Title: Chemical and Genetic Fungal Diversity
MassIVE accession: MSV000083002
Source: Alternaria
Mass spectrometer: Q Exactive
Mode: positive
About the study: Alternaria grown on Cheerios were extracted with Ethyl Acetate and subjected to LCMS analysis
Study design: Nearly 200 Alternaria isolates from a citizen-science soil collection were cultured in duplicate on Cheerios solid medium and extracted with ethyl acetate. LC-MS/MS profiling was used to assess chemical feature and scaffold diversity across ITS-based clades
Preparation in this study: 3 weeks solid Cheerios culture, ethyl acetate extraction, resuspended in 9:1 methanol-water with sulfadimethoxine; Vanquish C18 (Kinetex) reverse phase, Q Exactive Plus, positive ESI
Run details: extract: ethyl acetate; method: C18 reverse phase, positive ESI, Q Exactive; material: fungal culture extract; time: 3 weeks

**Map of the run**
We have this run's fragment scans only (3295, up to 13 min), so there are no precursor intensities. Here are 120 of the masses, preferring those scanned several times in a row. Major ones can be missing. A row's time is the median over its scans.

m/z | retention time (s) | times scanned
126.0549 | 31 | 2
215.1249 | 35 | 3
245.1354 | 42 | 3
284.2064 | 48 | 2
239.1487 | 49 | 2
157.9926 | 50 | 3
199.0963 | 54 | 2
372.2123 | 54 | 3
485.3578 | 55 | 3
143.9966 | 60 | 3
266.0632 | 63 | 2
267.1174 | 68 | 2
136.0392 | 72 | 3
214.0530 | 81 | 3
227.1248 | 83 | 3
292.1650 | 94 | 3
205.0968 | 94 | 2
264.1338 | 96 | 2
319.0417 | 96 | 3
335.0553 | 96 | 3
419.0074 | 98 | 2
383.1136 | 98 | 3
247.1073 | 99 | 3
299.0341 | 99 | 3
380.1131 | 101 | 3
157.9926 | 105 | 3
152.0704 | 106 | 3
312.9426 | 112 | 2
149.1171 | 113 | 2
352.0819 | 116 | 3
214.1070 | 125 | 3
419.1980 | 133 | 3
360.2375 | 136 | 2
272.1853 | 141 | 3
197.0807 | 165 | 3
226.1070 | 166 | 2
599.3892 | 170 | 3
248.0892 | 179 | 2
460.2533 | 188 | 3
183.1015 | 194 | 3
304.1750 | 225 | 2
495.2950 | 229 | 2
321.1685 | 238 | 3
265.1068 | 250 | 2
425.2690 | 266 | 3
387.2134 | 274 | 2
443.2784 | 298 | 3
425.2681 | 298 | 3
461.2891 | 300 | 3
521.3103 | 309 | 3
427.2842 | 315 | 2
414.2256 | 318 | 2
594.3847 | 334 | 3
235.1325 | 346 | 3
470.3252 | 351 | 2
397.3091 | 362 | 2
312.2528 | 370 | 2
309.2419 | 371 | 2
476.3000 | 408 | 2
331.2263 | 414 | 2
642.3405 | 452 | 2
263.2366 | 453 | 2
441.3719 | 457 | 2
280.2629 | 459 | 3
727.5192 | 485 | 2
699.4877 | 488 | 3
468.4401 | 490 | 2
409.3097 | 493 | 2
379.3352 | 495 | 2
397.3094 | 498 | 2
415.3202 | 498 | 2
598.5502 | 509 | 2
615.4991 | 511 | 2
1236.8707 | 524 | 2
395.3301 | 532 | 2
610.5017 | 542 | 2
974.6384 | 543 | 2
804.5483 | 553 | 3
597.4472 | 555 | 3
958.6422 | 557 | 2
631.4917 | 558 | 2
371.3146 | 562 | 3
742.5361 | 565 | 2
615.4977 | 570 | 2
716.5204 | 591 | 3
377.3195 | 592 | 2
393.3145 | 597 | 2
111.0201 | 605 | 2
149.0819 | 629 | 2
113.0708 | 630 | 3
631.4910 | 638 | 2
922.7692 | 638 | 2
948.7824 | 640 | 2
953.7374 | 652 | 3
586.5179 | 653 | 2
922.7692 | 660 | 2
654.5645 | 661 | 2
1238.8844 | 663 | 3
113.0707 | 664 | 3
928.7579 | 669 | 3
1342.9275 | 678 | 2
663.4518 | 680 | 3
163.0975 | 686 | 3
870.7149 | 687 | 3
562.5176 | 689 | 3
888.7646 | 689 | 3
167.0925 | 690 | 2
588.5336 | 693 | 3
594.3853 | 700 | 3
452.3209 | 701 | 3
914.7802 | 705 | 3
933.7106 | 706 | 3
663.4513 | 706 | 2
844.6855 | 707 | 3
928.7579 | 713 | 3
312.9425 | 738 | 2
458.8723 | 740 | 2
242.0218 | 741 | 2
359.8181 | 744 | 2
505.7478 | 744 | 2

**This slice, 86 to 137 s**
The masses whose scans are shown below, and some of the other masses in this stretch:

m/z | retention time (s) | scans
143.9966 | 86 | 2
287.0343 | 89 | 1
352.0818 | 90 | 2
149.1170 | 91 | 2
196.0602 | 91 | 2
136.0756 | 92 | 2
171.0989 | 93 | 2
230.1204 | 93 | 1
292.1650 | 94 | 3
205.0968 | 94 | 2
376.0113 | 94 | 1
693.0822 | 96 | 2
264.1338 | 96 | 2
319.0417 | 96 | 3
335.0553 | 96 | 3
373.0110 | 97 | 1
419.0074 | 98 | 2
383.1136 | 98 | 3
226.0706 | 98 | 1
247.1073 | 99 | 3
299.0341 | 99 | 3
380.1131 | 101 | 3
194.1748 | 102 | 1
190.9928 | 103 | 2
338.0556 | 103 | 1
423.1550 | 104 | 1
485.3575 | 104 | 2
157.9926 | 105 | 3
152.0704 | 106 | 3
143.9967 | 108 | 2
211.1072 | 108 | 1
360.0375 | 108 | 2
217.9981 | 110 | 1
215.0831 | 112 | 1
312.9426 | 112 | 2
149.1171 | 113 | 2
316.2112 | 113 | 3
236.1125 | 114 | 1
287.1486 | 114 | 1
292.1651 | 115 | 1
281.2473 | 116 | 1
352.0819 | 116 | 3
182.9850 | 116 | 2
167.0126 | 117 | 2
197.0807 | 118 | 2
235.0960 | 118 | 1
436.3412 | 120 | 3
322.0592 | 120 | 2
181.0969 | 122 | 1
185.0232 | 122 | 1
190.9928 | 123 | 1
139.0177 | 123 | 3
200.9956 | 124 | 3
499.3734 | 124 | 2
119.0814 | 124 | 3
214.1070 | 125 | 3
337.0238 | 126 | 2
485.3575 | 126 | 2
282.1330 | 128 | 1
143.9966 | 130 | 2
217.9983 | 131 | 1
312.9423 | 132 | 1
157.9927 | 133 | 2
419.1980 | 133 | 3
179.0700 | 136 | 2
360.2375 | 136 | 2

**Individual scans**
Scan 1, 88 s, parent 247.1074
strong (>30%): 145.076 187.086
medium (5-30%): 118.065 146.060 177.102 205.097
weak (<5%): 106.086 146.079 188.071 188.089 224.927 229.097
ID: C13H15N2O3+; most likely C13H14N2O3 as [M+H]+. No structure assigned. Confidence 0.91.
Peaks: 118.065 C8H8N+ (C5H7NO3 lost) | 145.076 C9H9N2+ (C4H6O3 lost) | 146.060 C9H8NO+ (C4H7NO2 lost) | 177.102 C10H13N2O+ (C3H2O2 lost) | 187.086 C11H11N2O+ (C2H4O2 lost) | 205.097 C11H13N2O2+ (C2H2O lost)

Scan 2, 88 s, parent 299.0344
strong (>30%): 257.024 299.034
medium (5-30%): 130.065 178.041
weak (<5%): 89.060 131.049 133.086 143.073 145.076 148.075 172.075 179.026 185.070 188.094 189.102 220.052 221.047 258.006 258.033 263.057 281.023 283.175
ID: Composition C13H13Cl2N2O2+; not identified further. Confidence 0.93.
Peaks: 130.065 C9H8N+ (C4H5Cl2NO2 lost) | 131.049 C9H7O+ (C4H6Cl2N2O lost) | 145.076 C9H9N2+ (C4H4Cl2O2 lost) | 148.075 C9H10NO+ (C4H3Cl2NO lost) | 172.075 C11H10NO+ (C2H3Cl2NO lost) | 178.041 C10H9ClN+ (C3H4ClNO2 lost) | 179.026 C10H8ClO+ (C3H5ClN2O lost) | 185.070 C11H9N2O+ (C2H4Cl2O lost) | 189.102 C11H13N2O+ (C2Cl2O lost) | 220.052 C12H11ClNO+ (CH2ClNO lost) | 221.047 C11H10ClN2O+ (C2H3ClO lost) | 257.024 C11H11Cl2N2O+ (C2H2O lost) | 281.023 C13H11Cl2N2O+ (H2O lost) | 299.034 precursor

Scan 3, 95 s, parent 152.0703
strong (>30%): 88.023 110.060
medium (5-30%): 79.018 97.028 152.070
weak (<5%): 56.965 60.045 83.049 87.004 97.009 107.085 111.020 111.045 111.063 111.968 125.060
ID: C8H10NO2+; most likely C8H9NO2 as [M+H]+. No structure assigned. Confidence 0.97.
Peaks: 79.018 C5H3O+ (C3H7NO lost) | 97.028 C5H5O2+ (C3H5N lost) | 110.060 C6H8NO+ (C2H2O lost) | 152.070 precursor
Chance of each structure for C8H9NO2 [M+H]+: Acetaminophen, CC(=O)Nc1ccc(O)cc1: 35% | N-[(E)-2-(furan-3-yl)ethenyl]acetamide, CC(=O)NC=Cc1ccoc1: 23% | 3-Acetamidophenol, CC(=O)Nc1cccc(O)c1: 13% | other: 29%

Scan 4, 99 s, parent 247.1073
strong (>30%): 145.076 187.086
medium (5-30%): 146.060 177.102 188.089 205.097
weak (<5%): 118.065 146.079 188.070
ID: C13H15N2O3+; most likely C13H14N2O3 as [M+H]+. No structure assigned. Confidence 0.91.
Peaks: 118.065 C8H8N+ (C5H7NO3 lost) | 145.076 C9H9N2+ (C4H6O3 lost) | 146.060 C9H8NO+ (C4H7NO2 lost) | 177.102 C10H13N2O+ (C3H2O2 lost) | 187.086 C11H11N2O+ (C2H4O2 lost) | 205.097 C11H13N2O2+ (C2H2O lost)

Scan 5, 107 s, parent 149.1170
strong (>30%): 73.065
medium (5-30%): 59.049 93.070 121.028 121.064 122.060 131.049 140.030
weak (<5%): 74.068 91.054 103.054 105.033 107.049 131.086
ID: C7H17O3+; most likely C7H16O3 as [M+H]+. No structure assigned. Confidence 0.90.
Peaks: 59.049 C3H7O+ (C4H10O2 lost) | 73.065 C4H9O+ (C3H8O2 lost)

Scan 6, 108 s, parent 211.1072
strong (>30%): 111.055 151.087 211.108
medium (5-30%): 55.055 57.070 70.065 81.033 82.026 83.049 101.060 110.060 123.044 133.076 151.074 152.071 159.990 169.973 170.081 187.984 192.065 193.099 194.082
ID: Composition C10H15N2O3+; not identified further. Confidence 0.99.
Peaks: 55.055 C4H7+ (C6H8N2O3 lost) | 57.070 C4H9+ (C6H6N2O3 lost) | 70.065 C4H8N+ (C6H7NO3 lost) | 81.033 C5H5O+ (C5H10N2O2 lost) | 83.049 C5H7O+ (C5H8N2O2 lost) | 101.060 C5H9O2+ (C5H6N2O lost) | 110.060 C6H8NO+ (C4H7NO2 lost) | 111.055 C5H7N2O+ (C5H8O2 lost) | 123.044 C7H7O2+ (C3H8N2O lost) | 133.076 C8H9N2+ (C2H6O3 lost) | 151.087 C8H11N2O+ (C2H4O2 lost) | 152.071 C8H10NO2+ (C2H5NO lost) | 170.081 C8H12NO3+ (C2H3N lost) | 194.082 C10H12NO3+ (NH3 lost) | 211.108 precursor

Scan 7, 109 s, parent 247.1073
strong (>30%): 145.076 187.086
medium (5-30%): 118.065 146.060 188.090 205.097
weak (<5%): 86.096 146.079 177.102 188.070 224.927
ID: C13H15N2O3+; most likely C13H14N2O3 as [M+H]+. No structure assigned. Confidence 0.91.
Peaks: 118.065 C8H8N+ (C5H7NO3 lost) | 145.076 C9H9N2+ (C4H6O3 lost) | 146.060 C9H8NO+ (C4H7NO2 lost) | 177.102 C10H13N2O+ (C3H2O2 lost) | 187.086 C11H11N2O+ (C2H4O2 lost) | 205.097 C11H13N2O2+ (C2H2O lost)

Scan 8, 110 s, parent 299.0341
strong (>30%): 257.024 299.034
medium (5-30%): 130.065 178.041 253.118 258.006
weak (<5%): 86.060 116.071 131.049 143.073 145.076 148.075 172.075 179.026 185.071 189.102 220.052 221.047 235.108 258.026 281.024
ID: Composition C13H13Cl2N2O2+; not identified further. Confidence 0.93.
Peaks: 116.071 C5H10NO2+ (C8H3Cl2N lost) | 130.065 C9H8N+ (C4H5Cl2NO2 lost) | 131.049 C9H7O+ (C4H6Cl2N2O lost) | 145.076 C9H9N2+ (C4H4Cl2O2 lost) | 148.075 C9H10NO+ (C4H3Cl2NO lost) | 172.075 C11H10NO+ (C2H3Cl2NO lost) | 178.041 C10H9ClN+ (C3H4ClNO2 lost) | 179.026 C10H8ClO+ (C3H5ClN2O lost) | 185.071 C11H9N2O+ (C2H4Cl2O lost) | 189.102 C11H13N2O+ (C2Cl2O lost) | 220.052 C12H11ClNO+ (CH2ClNO lost) | 221.047 C11H10ClN2O+ (C2H3ClO lost) | 257.024 C11H11Cl2N2O+ (C2H2O lost) | 281.024 C13H11Cl2N2O+ (H2O lost) | 299.034 precursor

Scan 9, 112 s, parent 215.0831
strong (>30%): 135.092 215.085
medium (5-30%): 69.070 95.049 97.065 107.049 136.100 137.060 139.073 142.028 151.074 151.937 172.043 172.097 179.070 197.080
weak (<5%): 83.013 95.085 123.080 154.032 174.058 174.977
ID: Low-mass fragments fit 137.060 C8H9O2+, 135.092 C8H11N2+, 107.049 C7H7O+, 97.065 C6H9O+, 95.049 C6H7O+, 69.070 C5H9+. Formula: undetermined. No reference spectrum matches.

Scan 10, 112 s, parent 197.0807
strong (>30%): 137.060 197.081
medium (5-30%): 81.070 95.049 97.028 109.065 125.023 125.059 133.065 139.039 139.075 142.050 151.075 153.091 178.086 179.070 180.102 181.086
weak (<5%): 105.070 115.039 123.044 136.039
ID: Composition C10H13O4+; not identified further. Confidence 1.00.
Peaks: 81.070 C6H9+ (C4H4O4 lost) | 95.049 C6H7O+ (C4H6O3 lost) | 97.028 C5H5O2+ (C5H8O2 lost) | 105.070 C8H9+ (C2H4O4 lost) | 109.065 C7H9O+ (C3H4O3 lost) | 115.039 C5H7O3+ (C5H6O lost) | 123.044 C7H7O2+ (C3H6O2 lost) | 125.023 C6H5O3+ (C4H8O lost) | 125.059 C7H9O2+ (C3H4O2 lost) | 133.065 C9H9O+ (CH2O2 + H2O lost) | 137.060 C8H9O2+ (C2H4O2 lost) | 139.039 C7H7O3+ (C3H6O lost) | 139.075 C8H11O2+ (C2H2O2 lost) | 151.075 C9H11O2+ (CH2O2 lost) | 153.091 C9H13O2+ (CO2 lost) | 179.070 C10H11O3+ (H2O lost) | 197.081 precursor

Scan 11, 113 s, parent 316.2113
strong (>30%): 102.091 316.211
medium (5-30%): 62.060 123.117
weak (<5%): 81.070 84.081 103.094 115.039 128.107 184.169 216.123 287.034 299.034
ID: C16H30NO5+; most likely C16H29NO5 as [M+H]+. No structure assigned. Confidence 0.91.
Peaks: 62.060 C2H8NO+ | 81.070 C6H9+ | 102.091 C5H12NO+ | 123.117 C9H15+ (C7H15NO5 lost) | 316.211 precursor
Chance of each structure for C16H29NO5 [M+H]+: COC(=O)CCC(=O)OCCN1C(C)(C)CC(O)CC1(C)C: 11% | CC1(C)CC(OC(=O)CCCC(=O)O)CC(C)(C)N1CCO (in silico): 3% | COC(=O)CCC(=O)OC1CC(C)(C)N(CCO)C(C)(C)C1 (in silico): 3% | other: 83%

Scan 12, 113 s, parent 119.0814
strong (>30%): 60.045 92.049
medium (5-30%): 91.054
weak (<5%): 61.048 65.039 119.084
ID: Composition C4H11N2O2+; not identified further. Confidence 1.00.
Peaks: 60.045 C2H6NO+ (C2H5NO lost)

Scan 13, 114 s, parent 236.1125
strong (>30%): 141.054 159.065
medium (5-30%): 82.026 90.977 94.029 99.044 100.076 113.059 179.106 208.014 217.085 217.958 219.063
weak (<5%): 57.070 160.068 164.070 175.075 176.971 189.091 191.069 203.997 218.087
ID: Composition C9H18NO6+; not identified further. Confidence 0.95.
Peaks: 57.070 C4H9+ (C5H9NO6 lost) | 94.029 C5H4NO+ | 99.044 C5H7O2+ (C4H11NO4 lost) | 100.076 C5H10NO+ (C4H8O5 lost) | 113.059 C6H9O2+ (C3H9NO4 lost) | 141.054 C7H9O3+ | 159.065 C7H11O4+ (C2H7NO2 lost)

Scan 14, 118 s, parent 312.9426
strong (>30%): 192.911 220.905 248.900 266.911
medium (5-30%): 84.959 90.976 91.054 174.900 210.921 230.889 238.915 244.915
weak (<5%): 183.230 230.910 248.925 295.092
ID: Reads as inorganic or metal-containing ion. Confidence 0.80.

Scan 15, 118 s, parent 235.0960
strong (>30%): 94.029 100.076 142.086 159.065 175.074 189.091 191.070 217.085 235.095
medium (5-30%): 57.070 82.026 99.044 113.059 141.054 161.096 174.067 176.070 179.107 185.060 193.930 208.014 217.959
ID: C13H15O4+; most likely C13H14O4 as [M+H]+. No structure assigned. Confidence 0.82.
Peaks: 57.070 C4H9+ (C9H6O4 lost) | 99.044 C5H7O2+ (C8H8O2 lost) | 113.059 C6H9O2+ (C7H6O2 lost) | 141.054 C7H9O3+ (C6H6O lost) | 159.065 C7H11O4+ (C6H4 lost) | 161.096 C11H13O+ (C2H2O3 lost) | 175.074 C11H11O2+ (C2H4O2 lost) | 179.107 C11H15O2+ (C2O2 lost) | 185.060 C12H9O2+ | 189.091 C12H13O2+ (CH2O2 lost) | 191.070 C11H11O3+ (C2H4O lost) | 217.085 C13H13O3+ (H2O lost) | 235.095 precursor

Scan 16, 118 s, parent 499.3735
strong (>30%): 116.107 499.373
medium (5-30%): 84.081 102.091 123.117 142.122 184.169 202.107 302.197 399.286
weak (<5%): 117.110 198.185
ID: C27H51N2O6+; most likely C27H50N2O6 as [M+H]+. No structure assigned. Confidence 0.94.
Peaks: 84.081 C5H10N+ | 102.091 C5H12NO+ | 116.107 C6H14NO+ | 123.117 C9H15+ | 142.122 C8H16NO+ | 184.169 C11H22NO+ | 198.185 C12H24NO+ | 202.107 C9H16NO4+ | 399.286 C21H39N2O5+ (C6H12O lost) | 499.373 precursor

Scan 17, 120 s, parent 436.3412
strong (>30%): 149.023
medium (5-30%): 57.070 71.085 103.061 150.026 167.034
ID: C26H46NO4+; most likely C26H42O4 as [M+NH4]+. No structure assigned. Confidence 0.92. Class: Benzene and substituted derivatives.
Peaks: 57.070 C4H9+ | 71.085 C5H11+ | 149.023 C8H5O3+ | 167.034 C8H7O4+
Chance of each structure for C26H42O4 [M+NH4]+: Dinonyl phthalate, CCCCCCCCCOC(=O)c1ccccc1C(=O)OCCCCCCCCC: 11% | Octyl decyl phthalate, CCCCCCCCCCOC(=O)c1ccccc1C(=O)OCCCCCCCC: 5% | 1-O-heptyl 2-O-undecyl benzene-1,2-dicarboxylate, CCCCCCCCCCCOC(=O)c1ccccc1C(=O)OCCCCCCC: 4% | bis(2-ethylheptyl) benzene-1,2-dicarboxylate, CCCCCC(CC)COC(=O)c1ccccc1C(=O)OCC(CC)CCCCC: 3% | other: 77%

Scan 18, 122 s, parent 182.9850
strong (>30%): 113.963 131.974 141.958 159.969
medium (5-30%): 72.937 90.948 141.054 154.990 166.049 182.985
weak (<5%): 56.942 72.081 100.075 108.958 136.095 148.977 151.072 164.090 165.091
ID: Reads as inorganic or metal-containing ion. Confidence 0.80.

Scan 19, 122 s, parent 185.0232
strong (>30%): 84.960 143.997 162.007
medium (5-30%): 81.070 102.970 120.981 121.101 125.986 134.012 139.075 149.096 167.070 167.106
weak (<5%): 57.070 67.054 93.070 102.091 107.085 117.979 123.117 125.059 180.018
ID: Probably not a sample metabolite as such: calcium adduct ion, CaC5H9N2O3+. Confidence 0.93.

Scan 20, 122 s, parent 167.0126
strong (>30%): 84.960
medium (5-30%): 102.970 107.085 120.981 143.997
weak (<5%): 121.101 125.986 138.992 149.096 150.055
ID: Reads as inorganic or metal-containing ion. Confidence 0.80.

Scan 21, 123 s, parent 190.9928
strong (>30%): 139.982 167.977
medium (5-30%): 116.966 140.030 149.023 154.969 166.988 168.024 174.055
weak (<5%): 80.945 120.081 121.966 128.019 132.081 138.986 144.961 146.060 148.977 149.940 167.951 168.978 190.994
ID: Reads as inorganic or metal-containing ion. Confidence 0.80.

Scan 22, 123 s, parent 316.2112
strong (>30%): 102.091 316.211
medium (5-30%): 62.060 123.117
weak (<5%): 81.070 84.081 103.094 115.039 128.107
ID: C16H30NO5+; most likely C16H29NO5 as [M+H]+. No structure assigned. Confidence 0.92.
Peaks: 62.060 C2H8NO+ | 81.070 C6H9+ | 102.091 C5H12NO+ | 123.117 C9H15+ (C7H15NO5 lost) | 316.211 precursor
Chance of each structure for C16H29NO5 [M+H]+: COC(=O)CCC(=O)OCCN1C(C)(C)CC(O)CC1(C)C: 11% | CC1(C)CC(OC(=O)CCCC(=O)O)CC(C)(C)N1CCO (in silico): 3% | COC(=O)CCC(=O)OC1CC(C)(C)N(CCO)C(C)(C)C1 (in silico): 3% | other: 83%

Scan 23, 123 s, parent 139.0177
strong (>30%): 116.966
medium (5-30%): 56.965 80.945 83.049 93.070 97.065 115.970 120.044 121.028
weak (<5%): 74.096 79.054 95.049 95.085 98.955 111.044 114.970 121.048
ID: Formula: undetermined. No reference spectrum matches.

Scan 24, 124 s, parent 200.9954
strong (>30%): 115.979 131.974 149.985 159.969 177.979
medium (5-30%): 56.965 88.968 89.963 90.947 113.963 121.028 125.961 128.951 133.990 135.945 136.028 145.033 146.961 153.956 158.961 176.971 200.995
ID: Reads as inorganic or metal-containing ion. Confidence 0.80.

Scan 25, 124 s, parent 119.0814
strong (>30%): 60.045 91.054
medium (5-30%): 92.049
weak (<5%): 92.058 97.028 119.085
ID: Composition C4H11N2O2+; not identified further. Confidence 1.00.
Peaks: 60.045 C2H6NO+ (C2H5NO lost)

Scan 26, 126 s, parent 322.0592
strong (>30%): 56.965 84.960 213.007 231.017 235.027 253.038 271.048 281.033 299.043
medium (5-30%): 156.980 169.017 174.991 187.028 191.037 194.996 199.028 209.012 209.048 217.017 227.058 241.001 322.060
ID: Probably not a sample metabolite as such: calcium adduct ion, CaC13H16NO6+. Confidence 0.72.

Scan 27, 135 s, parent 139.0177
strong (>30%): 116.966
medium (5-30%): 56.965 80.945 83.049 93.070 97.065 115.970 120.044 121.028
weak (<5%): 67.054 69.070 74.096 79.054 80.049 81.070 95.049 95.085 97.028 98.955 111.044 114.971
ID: Formula: undetermined. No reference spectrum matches.

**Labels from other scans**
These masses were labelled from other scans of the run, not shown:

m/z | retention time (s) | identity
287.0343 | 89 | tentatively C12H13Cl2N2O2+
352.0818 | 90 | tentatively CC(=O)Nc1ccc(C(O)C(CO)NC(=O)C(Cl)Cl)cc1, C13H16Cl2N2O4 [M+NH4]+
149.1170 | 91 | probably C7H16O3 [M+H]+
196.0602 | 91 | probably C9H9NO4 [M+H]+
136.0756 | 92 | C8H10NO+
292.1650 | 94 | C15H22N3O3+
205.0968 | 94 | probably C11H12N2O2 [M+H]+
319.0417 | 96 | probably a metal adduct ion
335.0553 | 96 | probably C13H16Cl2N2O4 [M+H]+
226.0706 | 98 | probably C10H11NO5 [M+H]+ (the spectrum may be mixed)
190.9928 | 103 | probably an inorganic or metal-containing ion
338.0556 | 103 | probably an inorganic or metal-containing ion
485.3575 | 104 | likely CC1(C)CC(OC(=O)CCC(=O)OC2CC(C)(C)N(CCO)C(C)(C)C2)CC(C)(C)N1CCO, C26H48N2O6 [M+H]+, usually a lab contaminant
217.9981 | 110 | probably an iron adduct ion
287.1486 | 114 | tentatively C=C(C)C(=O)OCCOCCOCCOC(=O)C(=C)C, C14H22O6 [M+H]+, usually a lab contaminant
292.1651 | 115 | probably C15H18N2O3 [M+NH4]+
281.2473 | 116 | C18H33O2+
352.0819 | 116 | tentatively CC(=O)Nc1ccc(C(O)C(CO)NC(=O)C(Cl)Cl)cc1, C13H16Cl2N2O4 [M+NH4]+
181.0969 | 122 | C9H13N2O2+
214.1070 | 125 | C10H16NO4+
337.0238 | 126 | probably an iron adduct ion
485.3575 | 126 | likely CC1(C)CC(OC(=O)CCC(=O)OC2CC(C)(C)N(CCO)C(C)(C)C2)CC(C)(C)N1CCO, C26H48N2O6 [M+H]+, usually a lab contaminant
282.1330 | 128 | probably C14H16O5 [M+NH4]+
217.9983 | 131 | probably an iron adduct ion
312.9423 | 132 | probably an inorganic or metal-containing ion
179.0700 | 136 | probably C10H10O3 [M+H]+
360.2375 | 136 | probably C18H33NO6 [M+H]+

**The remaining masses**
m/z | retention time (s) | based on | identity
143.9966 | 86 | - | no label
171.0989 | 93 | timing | probably [M+Na]+ of the molecule that gives 149.1170 (C7H16O3)
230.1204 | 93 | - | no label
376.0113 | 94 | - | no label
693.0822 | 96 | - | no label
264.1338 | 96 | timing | probably [M+NH4]+ of the molecule that gives 247.1073 (C13H14N2O3)
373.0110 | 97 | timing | probably [M+K]+ of the molecule that gives 335.0553 (C13H16Cl2N2O4)
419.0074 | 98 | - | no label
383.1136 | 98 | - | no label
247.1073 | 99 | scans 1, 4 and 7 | probably C13H14N2O3 [M+H]+
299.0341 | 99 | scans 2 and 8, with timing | probably [M+H-2H2O]+ of the molecule that gives 335.0553 (C13H16Cl2N2O4)
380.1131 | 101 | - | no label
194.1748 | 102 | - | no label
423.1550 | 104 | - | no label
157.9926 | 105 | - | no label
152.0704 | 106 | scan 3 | probably C8H9NO2 [M+H]+
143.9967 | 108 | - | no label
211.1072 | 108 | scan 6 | C10H15N2O3+
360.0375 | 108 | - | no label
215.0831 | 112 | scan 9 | no label
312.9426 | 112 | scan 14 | probably an inorganic or metal-containing ion
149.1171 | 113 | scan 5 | probably C7H16O3 [M+H]+
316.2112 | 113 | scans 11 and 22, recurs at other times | probably C16H29NO5 [M+H]+ (perhaps background, or a peak's tail)
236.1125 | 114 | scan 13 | C9H18NO6+
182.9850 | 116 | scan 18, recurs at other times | probably an inorganic or metal-containing ion (perhaps background, or a peak's tail)
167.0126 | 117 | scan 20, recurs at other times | probably an inorganic or metal-containing ion (perhaps background, or a peak's tail)
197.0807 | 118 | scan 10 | C10H13O4+
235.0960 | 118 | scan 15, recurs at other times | probably C13H14O4 [M+H]+ (perhaps background, or a peak's tail)
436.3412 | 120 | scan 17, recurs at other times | probably C26H42O4 [M+NH4]+ (perhaps background, or a peak's tail)
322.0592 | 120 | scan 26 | probably a calcium adduct ion
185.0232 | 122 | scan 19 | probably a calcium adduct ion
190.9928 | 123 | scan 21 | probably an inorganic or metal-containing ion
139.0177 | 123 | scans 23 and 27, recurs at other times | no label (perhaps background, or a peak's tail)
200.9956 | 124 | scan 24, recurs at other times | probably an inorganic or metal-containing ion (perhaps background, or a peak's tail)
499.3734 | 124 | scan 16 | probably C27H50N2O6 [M+H]+
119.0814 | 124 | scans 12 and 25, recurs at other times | C4H11N2O2+ (perhaps background, or a peak's tail)
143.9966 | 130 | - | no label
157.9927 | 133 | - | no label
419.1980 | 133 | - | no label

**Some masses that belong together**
- At 91 s, 2 masses probably come from one molecule, C7H16O3: 149.1170 [M+H]+ and 171.0989 [M+Na]+.
- At 96 s, 3 masses probably come from one molecule, C13H16Cl2N2O4: 335.0553 [M+H]+, 373.0110 [M+K]+ and 299.0341 [M+H-2H2O]+.
- At 99 s, 2 masses probably come from one molecule, C13H14N2O3: 247.1073 [M+H]+ and 264.1338 [M+NH4]+.